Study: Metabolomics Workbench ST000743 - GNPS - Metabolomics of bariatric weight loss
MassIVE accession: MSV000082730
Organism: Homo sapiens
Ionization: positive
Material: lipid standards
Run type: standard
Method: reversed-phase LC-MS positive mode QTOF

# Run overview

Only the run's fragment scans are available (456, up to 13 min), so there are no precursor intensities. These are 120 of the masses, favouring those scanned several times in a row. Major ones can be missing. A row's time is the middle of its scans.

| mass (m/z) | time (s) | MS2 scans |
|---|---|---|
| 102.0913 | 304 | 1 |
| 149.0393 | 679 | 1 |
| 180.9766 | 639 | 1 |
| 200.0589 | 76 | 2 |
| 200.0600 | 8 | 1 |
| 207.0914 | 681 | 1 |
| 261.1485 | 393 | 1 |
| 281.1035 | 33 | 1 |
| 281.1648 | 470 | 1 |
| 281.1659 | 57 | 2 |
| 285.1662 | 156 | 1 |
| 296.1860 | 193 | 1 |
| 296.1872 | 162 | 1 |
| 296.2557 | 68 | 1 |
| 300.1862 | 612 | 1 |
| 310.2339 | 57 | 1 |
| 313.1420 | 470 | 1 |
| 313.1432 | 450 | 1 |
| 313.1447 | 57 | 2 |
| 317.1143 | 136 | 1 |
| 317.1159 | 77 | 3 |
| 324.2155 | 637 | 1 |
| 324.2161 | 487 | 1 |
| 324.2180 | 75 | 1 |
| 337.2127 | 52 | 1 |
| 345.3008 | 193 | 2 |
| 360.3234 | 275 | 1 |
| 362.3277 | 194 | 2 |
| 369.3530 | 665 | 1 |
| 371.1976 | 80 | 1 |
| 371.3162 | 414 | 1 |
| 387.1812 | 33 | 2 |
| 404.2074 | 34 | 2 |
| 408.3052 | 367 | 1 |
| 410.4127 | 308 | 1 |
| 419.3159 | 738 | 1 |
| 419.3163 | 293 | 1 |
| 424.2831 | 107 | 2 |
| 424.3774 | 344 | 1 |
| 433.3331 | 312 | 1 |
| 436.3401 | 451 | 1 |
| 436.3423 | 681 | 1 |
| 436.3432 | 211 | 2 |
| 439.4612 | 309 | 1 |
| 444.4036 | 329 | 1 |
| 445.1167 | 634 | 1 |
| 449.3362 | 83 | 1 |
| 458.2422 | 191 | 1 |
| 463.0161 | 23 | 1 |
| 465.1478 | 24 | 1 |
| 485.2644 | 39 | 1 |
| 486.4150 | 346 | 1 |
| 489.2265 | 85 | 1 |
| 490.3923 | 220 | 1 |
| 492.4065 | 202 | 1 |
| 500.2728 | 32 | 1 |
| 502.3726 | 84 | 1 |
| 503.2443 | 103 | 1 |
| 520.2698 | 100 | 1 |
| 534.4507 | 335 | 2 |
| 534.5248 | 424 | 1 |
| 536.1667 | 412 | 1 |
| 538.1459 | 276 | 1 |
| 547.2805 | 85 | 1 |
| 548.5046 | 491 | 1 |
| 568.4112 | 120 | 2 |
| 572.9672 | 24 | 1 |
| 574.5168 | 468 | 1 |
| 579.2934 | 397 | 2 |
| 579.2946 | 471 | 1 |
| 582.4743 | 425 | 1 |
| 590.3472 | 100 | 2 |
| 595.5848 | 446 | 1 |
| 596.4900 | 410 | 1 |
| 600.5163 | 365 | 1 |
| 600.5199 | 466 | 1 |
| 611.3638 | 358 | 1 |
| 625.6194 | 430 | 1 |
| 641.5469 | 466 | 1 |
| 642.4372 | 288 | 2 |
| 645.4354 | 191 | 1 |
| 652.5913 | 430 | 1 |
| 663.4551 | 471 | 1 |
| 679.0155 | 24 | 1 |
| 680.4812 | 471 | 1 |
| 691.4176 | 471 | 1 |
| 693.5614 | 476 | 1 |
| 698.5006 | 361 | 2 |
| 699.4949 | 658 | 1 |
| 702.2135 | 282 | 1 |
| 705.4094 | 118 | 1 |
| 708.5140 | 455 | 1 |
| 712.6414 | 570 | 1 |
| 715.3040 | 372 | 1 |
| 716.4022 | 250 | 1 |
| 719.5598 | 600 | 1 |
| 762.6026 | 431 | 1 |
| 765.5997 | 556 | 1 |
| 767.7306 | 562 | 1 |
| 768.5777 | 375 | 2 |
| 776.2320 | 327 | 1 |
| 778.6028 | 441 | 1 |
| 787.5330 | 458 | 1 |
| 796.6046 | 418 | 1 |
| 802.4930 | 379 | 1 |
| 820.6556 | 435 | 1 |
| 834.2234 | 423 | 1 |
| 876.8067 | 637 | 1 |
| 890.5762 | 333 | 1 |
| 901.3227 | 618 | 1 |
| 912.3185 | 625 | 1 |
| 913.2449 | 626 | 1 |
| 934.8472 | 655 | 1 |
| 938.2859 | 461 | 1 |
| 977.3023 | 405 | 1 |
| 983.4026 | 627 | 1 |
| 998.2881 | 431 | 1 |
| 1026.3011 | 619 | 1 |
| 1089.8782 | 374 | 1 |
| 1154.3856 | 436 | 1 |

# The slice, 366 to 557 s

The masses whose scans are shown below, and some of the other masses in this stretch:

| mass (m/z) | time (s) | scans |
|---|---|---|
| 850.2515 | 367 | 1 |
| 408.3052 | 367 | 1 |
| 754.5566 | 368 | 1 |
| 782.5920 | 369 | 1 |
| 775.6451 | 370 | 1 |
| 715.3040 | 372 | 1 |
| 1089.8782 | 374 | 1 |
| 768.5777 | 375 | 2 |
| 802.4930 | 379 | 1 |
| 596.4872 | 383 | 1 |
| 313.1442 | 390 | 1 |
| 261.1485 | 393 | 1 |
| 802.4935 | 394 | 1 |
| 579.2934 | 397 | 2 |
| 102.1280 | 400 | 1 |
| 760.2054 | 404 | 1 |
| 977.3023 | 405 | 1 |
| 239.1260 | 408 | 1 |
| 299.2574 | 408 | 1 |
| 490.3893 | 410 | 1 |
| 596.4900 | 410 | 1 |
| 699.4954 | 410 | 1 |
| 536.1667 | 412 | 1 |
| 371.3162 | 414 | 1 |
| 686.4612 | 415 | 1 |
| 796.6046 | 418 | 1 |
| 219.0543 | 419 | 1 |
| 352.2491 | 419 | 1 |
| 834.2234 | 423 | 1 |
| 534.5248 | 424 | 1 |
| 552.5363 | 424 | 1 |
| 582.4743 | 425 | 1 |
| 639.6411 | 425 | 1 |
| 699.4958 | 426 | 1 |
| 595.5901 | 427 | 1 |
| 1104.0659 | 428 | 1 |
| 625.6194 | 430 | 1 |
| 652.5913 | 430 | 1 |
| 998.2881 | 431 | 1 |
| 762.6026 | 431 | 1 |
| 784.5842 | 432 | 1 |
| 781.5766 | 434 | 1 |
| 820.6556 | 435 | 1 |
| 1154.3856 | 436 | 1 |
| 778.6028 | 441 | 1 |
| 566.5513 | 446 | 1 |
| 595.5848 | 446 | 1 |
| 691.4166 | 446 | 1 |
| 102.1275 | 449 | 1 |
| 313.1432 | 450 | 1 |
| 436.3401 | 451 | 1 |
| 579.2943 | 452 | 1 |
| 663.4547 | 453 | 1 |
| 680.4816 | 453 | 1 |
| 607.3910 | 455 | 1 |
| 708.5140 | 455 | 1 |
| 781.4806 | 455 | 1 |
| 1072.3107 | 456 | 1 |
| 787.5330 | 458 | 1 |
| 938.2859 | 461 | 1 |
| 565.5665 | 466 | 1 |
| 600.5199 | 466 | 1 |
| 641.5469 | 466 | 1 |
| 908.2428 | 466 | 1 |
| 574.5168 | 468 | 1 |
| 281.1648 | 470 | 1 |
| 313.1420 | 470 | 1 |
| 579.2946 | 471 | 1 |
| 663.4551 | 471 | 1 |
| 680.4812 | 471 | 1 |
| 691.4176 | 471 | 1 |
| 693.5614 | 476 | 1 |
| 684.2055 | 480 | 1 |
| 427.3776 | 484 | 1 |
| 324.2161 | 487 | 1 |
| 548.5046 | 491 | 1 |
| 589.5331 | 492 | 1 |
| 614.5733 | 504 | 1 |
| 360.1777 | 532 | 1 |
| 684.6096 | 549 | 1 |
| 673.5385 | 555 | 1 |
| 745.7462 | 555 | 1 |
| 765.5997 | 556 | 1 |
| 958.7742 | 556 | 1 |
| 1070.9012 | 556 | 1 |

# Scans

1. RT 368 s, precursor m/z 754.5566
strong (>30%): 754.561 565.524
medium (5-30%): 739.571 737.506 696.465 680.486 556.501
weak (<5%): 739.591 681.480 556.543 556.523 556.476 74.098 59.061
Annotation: Formula only (level 4): ion C39H81NO10P+; adduct uncertain.
Assigned peaks: 754.561 C39H81NO10P+ precursor; 680.486 C35H71NO9P+ (loss of C4H10O)

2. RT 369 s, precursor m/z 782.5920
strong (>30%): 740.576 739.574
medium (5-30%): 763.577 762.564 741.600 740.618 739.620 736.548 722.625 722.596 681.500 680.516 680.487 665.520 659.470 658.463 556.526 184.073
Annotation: Mass differences fit C2H2O to 740.576, C2H6O to 736.548.

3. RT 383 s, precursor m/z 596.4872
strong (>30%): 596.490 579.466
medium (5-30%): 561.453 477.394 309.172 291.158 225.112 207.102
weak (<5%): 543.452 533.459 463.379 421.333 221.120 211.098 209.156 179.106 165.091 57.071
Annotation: Tentative composition C35H66NO6+.
Assigned peaks: 596.490 C35H66NO6+ precursor; 561.453 C35H61O5+ (loss of H2O + NH3); 533.459 C34H61O4+ (loss of CH5NO2); 477.394 C30H53O4+ (loss of C5H13NO2); 463.379 C29H51O4+ (loss of C6H15NO2); 421.333 C26H45O4+ (loss of C9H21NO2); 291.158 C17H23O4+; 225.112 C12H17O4+; 207.102 C12H15O3+; 179.106 C11H15O2+; 165.091 C10H13O2+

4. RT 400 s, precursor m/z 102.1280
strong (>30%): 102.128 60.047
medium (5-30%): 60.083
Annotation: Tentative composition C6H16N+.

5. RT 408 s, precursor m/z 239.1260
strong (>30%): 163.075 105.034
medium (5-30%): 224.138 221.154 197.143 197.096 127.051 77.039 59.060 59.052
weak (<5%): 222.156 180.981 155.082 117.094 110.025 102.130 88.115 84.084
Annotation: Small ions: 77.039 C6H5+, 59.060 C2H7N2+.

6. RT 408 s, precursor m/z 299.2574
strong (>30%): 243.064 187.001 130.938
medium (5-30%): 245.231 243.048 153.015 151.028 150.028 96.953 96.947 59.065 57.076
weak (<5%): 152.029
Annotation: Tentative composition C18H35O3+. This spectrum alone may not be enough to confirm it. Much of the strong signal is not assigned to this ion.

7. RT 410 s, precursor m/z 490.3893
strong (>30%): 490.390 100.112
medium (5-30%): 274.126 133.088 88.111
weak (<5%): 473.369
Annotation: Candidate ion formulas, none certain: C30H52NO4+ 0.57. If right, neutral C30H51NO4, [M+H]+. Assuming C30H52NO4+: fragments: 100.112 C6H14N+, 88.111 C5H14N+.

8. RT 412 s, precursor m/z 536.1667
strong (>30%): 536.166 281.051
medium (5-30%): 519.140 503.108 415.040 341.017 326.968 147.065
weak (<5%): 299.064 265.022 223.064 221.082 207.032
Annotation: Likely siloxane background ion.

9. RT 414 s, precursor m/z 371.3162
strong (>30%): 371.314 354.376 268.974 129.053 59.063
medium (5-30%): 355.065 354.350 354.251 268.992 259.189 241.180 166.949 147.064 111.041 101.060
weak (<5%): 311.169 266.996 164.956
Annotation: Tentative composition C22H43O4+. This spectrum alone may not be enough to confirm it.

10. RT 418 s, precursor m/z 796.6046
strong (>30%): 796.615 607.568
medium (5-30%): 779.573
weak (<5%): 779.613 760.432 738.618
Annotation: PG 36:0, C42H83O10P, [M+NH4]+; phosphatidylglycerol (or its isomer BMP) by its class-specific fragments.
Assigned peaks: 796.615 C42H87NO10P+ precursor; 607.568 C39H75O4+

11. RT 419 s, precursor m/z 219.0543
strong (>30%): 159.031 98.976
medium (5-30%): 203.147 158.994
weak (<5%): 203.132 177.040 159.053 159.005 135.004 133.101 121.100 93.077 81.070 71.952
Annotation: Likely metal adduct ion.

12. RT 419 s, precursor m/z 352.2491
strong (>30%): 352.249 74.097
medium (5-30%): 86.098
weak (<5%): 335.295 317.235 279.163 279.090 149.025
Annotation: Small ions: 74.097 C4H12N+. Candidate ion formulas, none certain: C20H34NO4+ 0.55.

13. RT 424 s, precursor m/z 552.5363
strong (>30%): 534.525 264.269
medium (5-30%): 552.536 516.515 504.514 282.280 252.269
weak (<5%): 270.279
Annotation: Cer 18:1;O2/17:0, C35H69NO3, [M+H]+; ceramide by its class-specific fragments.
Assigned peaks: 552.536 C35H70NO3+ precursor; 534.525 C35H68NO2+ (loss of H2O); 516.515 C35H66NO+ (loss of 2 H2O); 504.514 C34H66NO+ (loss of CH4O2); 282.280 C18H36NO+; 264.269 C18H34N+; 252.269 C17H34N+

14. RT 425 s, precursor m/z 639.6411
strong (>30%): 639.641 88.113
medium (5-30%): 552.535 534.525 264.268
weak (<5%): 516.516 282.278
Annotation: Small ions: 88.113 C5H14N+. Candidate ion formulas, none certain: C40H83N2O3+ 0.46.

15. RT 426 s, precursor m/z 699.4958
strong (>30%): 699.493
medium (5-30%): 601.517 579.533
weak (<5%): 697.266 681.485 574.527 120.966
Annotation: Mass differences fit H3PO4 to 601.517. Candidate ion formulas, none certain: C39H72O8P+ 0.83. If right, neutral C39H71O8P, [M+H]+. Assuming C39H72O8P+: fragments: 601.517 C39H69O4+, 579.533 C37H71O4+.

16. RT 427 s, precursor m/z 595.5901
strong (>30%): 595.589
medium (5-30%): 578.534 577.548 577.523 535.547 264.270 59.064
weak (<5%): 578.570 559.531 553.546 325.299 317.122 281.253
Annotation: Likely inorganic or metal-containing ion.

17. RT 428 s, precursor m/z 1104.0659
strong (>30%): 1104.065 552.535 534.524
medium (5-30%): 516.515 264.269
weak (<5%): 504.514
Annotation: Appears at about the same time as scan 13, and together they fit one molecule, C35H69NO3, as [M+H]+ there and [2M+H]+ here. The ion is then C70H139N2O6+.

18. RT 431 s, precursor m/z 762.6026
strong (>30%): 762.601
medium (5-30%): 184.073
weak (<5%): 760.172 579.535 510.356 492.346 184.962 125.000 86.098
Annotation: [M+H]+ of PC 34:0, C42H84NO8P (rule-based lipid annotation).
Assigned peaks: 762.601 C42H85NO8P+ precursor; 510.356 C25H53NO7P+; 492.346 C25H51NO6P+; 184.073 C5H15NO4P+; 125.000 C2H6O4P+

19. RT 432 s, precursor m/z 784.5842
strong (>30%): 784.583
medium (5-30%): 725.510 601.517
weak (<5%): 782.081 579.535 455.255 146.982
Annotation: Comes out with scan 18, and together they fit one molecule, C42H84NO8P, as [M+H]+ there and [M+Na]+ here. So this ion is probably C42H84NNaO8P+.
Assigned peaks: 784.583 C42H84NNaO8P+ precursor; 725.510 C39H75NaO8P+ (loss of C3H9N); 146.982 C2H5NaO4P+

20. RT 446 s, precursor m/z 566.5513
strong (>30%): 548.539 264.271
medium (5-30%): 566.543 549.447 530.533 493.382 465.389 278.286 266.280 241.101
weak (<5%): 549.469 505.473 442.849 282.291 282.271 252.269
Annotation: Ion C36H72NO3+, likely [M+H]+ of C36H71NO3; structure open. Class: Sphingolipids. This scan alone may not settle the call.
Assigned peaks: 548.539 C36H70NO2+ (loss of H2O)

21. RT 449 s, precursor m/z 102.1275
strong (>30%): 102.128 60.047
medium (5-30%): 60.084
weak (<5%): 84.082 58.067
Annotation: Tentative composition C6H16N+.

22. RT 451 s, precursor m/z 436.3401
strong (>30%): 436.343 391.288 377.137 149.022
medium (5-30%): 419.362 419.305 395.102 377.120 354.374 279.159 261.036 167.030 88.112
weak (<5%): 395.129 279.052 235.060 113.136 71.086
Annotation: Small ions: 88.112 C5H14N+, 71.086 C5H11+.

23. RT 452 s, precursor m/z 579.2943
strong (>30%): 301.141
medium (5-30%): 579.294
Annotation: Tentative composition C32H44NaO8+.

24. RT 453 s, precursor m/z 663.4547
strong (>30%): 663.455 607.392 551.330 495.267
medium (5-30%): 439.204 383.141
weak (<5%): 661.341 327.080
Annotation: Putatively Tris(2,4-di-tert-butylphenyl)phosphate (C42H63O4P, [M+H]+): CC(C)(C)c1ccc(OP(=O)(Oc2ccc(C(C)(C)C)cc2C(C)(C)C)Oc2ccc(C(C)(C)C)cc2C(C)(C)C)c(C(C)(C)C)c1. Class: Organic acids and derivatives > Organic phosphoric acids and derivatives.
Assigned peaks: 663.455 C42H64O4P+ precursor; 607.392 C38H56O4P+ (loss of C4H8); 551.330 C34H48O4P+ (loss of C8H16); 495.267 C30H40O4P+ (loss of C12H24); 439.204 C26H32O4P+; 383.141 C22H24O4P+

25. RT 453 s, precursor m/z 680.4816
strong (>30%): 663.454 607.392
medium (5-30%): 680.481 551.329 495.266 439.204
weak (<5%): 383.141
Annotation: Comes out with scan 24, and together they fit one molecule, C42H63O4P, as [M+H]+ there and [M+NH4]+ here. [M+NH4]+ of C42H63O4P; best candidate, uncertain: Tris(2,4-di-tert-butylphenyl)phosphate, CC(C)(C)c1ccc(OP(=O)(Oc2ccc(C(C)(C)C)cc2C(C)(C)C)Oc2ccc(C(C)(C)C)cc2C(C)(C)C)c(C(C)(C)C)c1. Class: Organic phosphoric acids and derivatives.
Assigned peaks: 680.481 C42H67NO4P+ precursor; 663.454 C42H64O4P+ (loss of NH3); 607.392 C38H56O4P+ (loss of C4H11N); 551.329 C34H48O4P+ (loss of C8H19N); 495.266 C30H40O4P+ (loss of C12H27N); 439.204 C26H32O4P+
Structure candidates for C42H63O4P [M+NH4]+, most likely first: 0.61 Tris(2,4-di-tert-butylphenyl)phosphate, CC(C)(C)c1ccc(OP(=O)(Oc2ccc(C(C)(C)C)cc2C(C)(C)C)Oc2ccc(C(C)(C)C)cc2C(C)(C)C)c(C(C)(C)C)c1; 0.04 tris(3,5-ditert-butylphenyl) phosphate, CC(C)(C)c1cc(OP(=O)(Oc2cc(C(C)(C)C)cc(C(C)(C)C)c2)Oc2cc(C(C)(C)C)cc(C(C)(C)C)c2)cc(C(C)(C)C)c1; 0.35 other

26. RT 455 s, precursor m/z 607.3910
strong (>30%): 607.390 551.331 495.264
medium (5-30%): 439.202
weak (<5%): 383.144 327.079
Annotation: Ion C38H56O4P+, likely [M+H]+ of C38H55O4P; structure open. Class: Organic phosphoric acids and derivatives.
Assigned peaks: 607.390 C38H56O4P+ precursor; 551.331 C34H48O4P+ (loss of C4H8); 495.264 C30H40O4P+ (loss of C8H16); 439.202 C26H32O4P+ (loss of C12H24)
Structure candidates for C38H55O4P [M+H]+, most likely first: 0.16 CC(C)(C)c1ccc(OP(=O)(Oc2ccc(C(C)(C)C)cc2C(C)(C)C)Oc2ccc(C(C)(C)C)cc2C(C)(C)C)cc1 (in silico); 0.04 (2-tert-butylphenyl) bis(2,4-ditert-butylphenyl) phosphate, CC(C)(C)c1ccc(OP(=O)(Oc2ccccc2C(C)(C)C)Oc2ccc(C(C)(C)C)cc2C(C)(C)C)c(C(C)(C)C)c1; 0.80 other

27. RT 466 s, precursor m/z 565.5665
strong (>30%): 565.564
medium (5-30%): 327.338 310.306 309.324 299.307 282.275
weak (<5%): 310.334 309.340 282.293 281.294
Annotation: Ion formula C36H73N2O2+; adduct and structure open.

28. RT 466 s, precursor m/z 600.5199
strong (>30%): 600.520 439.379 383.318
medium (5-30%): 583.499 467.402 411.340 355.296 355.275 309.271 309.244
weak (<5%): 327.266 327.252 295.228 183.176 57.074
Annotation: triacylglycerol; TG 32:0; C35H66O6; [M+NH4]+.
Assigned peaks: 600.520 C35H70NO6+ precursor; 439.379 C27H51O4+ (loss of C8H19NO2); 383.318 C23H43O4+; 295.228 C18H31O3+

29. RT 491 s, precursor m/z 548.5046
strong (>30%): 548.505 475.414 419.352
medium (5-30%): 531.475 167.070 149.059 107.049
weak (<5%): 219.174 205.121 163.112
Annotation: Ion formula C35H66NO3+; adduct and structure open. Class: Fatty Acyls.
Assigned peaks: 548.505 C35H66NO3+ precursor; 531.475 C35H63O3+ (loss of NH3); 475.414 C31H55O3+ (loss of C4H11N); 419.352 C27H47O3+ (loss of C8H19N); 167.070 C9H11O3+; 149.059 C9H9O2+; 107.049 C7H7O+

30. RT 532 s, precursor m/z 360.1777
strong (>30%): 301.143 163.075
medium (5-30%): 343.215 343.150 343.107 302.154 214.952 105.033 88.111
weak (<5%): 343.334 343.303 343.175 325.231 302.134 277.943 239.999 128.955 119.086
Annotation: Mass differences fit NH3 to 343.150. Small ions: 88.111 C5H14N+.

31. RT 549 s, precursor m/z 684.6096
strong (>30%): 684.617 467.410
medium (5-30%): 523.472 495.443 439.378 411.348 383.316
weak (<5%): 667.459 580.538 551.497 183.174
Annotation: Ion C41H82NO6+, likely [M+NH4]+ of C41H78O6; structure open. Class: Glycerolipids.
Assigned peaks: 684.617 C41H82NO6+ precursor; 523.472 C33H63O4+ (loss of C8H19NO2); 495.443 C31H59O4+ (loss of C10H23NO2); 467.410 C29H55O4+; 439.378 C27H51O4+; 411.348 C25H47O4+; 383.316 C23H43O4+

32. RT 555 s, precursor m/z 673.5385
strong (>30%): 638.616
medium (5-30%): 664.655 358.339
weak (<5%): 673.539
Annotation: Likely inorganic or metal-containing ion.

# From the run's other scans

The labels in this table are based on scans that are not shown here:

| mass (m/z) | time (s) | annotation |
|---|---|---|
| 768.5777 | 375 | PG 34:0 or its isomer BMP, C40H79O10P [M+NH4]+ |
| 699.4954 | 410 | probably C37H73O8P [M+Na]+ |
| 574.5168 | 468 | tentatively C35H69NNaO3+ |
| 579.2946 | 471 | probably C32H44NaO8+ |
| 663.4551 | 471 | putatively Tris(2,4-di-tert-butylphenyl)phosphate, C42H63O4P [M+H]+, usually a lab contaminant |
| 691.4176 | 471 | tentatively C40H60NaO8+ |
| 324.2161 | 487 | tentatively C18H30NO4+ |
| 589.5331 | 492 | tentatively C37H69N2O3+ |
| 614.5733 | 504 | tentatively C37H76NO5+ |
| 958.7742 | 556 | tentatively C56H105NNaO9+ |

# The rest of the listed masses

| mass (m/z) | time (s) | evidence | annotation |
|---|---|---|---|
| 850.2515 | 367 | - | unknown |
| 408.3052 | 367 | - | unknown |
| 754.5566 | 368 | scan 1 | C39H81NO10P+ |
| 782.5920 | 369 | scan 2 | unknown |
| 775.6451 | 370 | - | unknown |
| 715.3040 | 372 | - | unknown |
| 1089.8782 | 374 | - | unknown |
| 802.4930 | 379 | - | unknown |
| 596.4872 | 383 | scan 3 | tentatively C35H66NO6+ |
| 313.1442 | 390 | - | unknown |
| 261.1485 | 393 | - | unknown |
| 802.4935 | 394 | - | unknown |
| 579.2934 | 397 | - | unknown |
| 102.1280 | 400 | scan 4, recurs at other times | tentatively C6H16N+ (perhaps background, or a peak's tail) |
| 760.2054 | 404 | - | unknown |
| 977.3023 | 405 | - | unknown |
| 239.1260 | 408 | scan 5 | unknown |
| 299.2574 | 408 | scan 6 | tentatively C18H35O3+ (the spectrum may be mixed) |
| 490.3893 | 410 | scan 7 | unknown |
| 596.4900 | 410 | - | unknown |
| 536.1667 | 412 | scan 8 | probably a siloxane background ion |
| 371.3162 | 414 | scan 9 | tentatively C22H43O4+ |
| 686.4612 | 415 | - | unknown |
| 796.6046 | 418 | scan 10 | PG 36:0 or its isomer BMP, C42H83O10P [M+NH4]+ |
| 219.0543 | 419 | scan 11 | probably a metal adduct ion |
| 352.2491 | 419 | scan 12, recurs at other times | unknown (perhaps background, or a peak's tail) |
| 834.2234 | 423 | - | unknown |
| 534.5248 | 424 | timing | probably [M+H-H2O]+ of the molecule that gives 552.5363 (Cer 18:1;O2/17:0) |
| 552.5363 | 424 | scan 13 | Cer 18:1;O2/17:0, C35H69NO3 [M+H]+ |
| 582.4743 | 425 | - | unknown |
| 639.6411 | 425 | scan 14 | unknown |
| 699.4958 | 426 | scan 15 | unknown |
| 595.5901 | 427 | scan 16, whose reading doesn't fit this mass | unknown |
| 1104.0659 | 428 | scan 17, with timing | probably [2M+H]+ of the molecule that gives 552.5363 (Cer 18:1;O2/17:0) |
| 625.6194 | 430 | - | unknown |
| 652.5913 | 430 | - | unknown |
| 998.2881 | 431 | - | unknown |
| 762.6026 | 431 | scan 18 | PC 34:0, C42H84NO8P [M+H]+ |
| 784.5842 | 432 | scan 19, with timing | probably [M+Na]+ of the molecule that gives 762.6026 (PC 34:0) |
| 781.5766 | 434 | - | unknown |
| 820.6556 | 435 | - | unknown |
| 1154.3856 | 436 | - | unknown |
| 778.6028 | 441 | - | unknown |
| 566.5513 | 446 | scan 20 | probably C36H71NO3 [M+H]+ |
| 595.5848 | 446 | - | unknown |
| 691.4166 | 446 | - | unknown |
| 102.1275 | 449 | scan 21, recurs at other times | tentatively C6H16N+ (perhaps background, or a peak's tail) |
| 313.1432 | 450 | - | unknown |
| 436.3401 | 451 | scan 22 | unknown |
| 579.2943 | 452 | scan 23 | tentatively C32H44NaO8+ |
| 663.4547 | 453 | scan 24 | putatively Tris(2,4-di-tert-butylphenyl)phosphate, C42H63O4P [M+H]+, usually a lab contaminant |
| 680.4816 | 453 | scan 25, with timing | probably [M+NH4]+ of the molecule that gives 663.4547 (putatively Tris(2,4-di-tert-butylphenyl)phosphate), usually a lab contaminant |
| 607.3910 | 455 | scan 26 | probably C38H55O4P [M+H]+ |
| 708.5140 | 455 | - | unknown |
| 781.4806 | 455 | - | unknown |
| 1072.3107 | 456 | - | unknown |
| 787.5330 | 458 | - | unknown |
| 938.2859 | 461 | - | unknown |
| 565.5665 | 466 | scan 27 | probably C36H73N2O2+ |
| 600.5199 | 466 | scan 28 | TG 32:0, C35H66O6 [M+NH4]+ |
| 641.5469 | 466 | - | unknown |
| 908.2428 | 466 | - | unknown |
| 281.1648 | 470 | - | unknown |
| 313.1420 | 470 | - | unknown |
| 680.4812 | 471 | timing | probably [M+NH4]+ of the molecule that gives 663.4551 (putatively Tris(2,4-di-tert-butylphenyl)phosphate), usually a lab contaminant |
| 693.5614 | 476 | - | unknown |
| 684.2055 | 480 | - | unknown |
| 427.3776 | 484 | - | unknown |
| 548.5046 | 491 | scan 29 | C35H66NO3+ |
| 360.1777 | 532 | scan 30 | unknown |
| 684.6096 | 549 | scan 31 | probably C41H78O6 [M+NH4]+ |
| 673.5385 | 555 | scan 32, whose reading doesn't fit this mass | unknown |
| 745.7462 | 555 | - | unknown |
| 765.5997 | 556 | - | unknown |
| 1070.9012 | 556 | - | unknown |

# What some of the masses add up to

- At 424 s, 3 masses probably come from one molecule, Cer 18:1;O2/17:0 (C35H69NO3): 552.5363 [M+H]+, 534.5248 [M+H-H2O]+ and 1104.0659 [2M+H]+.
- At 431 s, 2 masses probably come from one molecule, PC 34:0 (C42H84NO8P): 762.6026 [M+H]+ and 784.5842 [M+Na]+.
- At 453 s, 2 masses probably come from one molecule, putatively Tris(2,4-di-tert-butylphenyl)phosphate (C42H63O4P), usually a lab contaminant: 663.4547 [M+H]+ and 680.4816 [M+NH4]+.
- At 471 s, 2 masses probably come from one molecule, putatively Tris(2,4-di-tert-butylphenyl)phosphate (C42H63O4P), usually a lab contaminant: 663.4551 [M+H]+ and 680.4812 [M+NH4]+.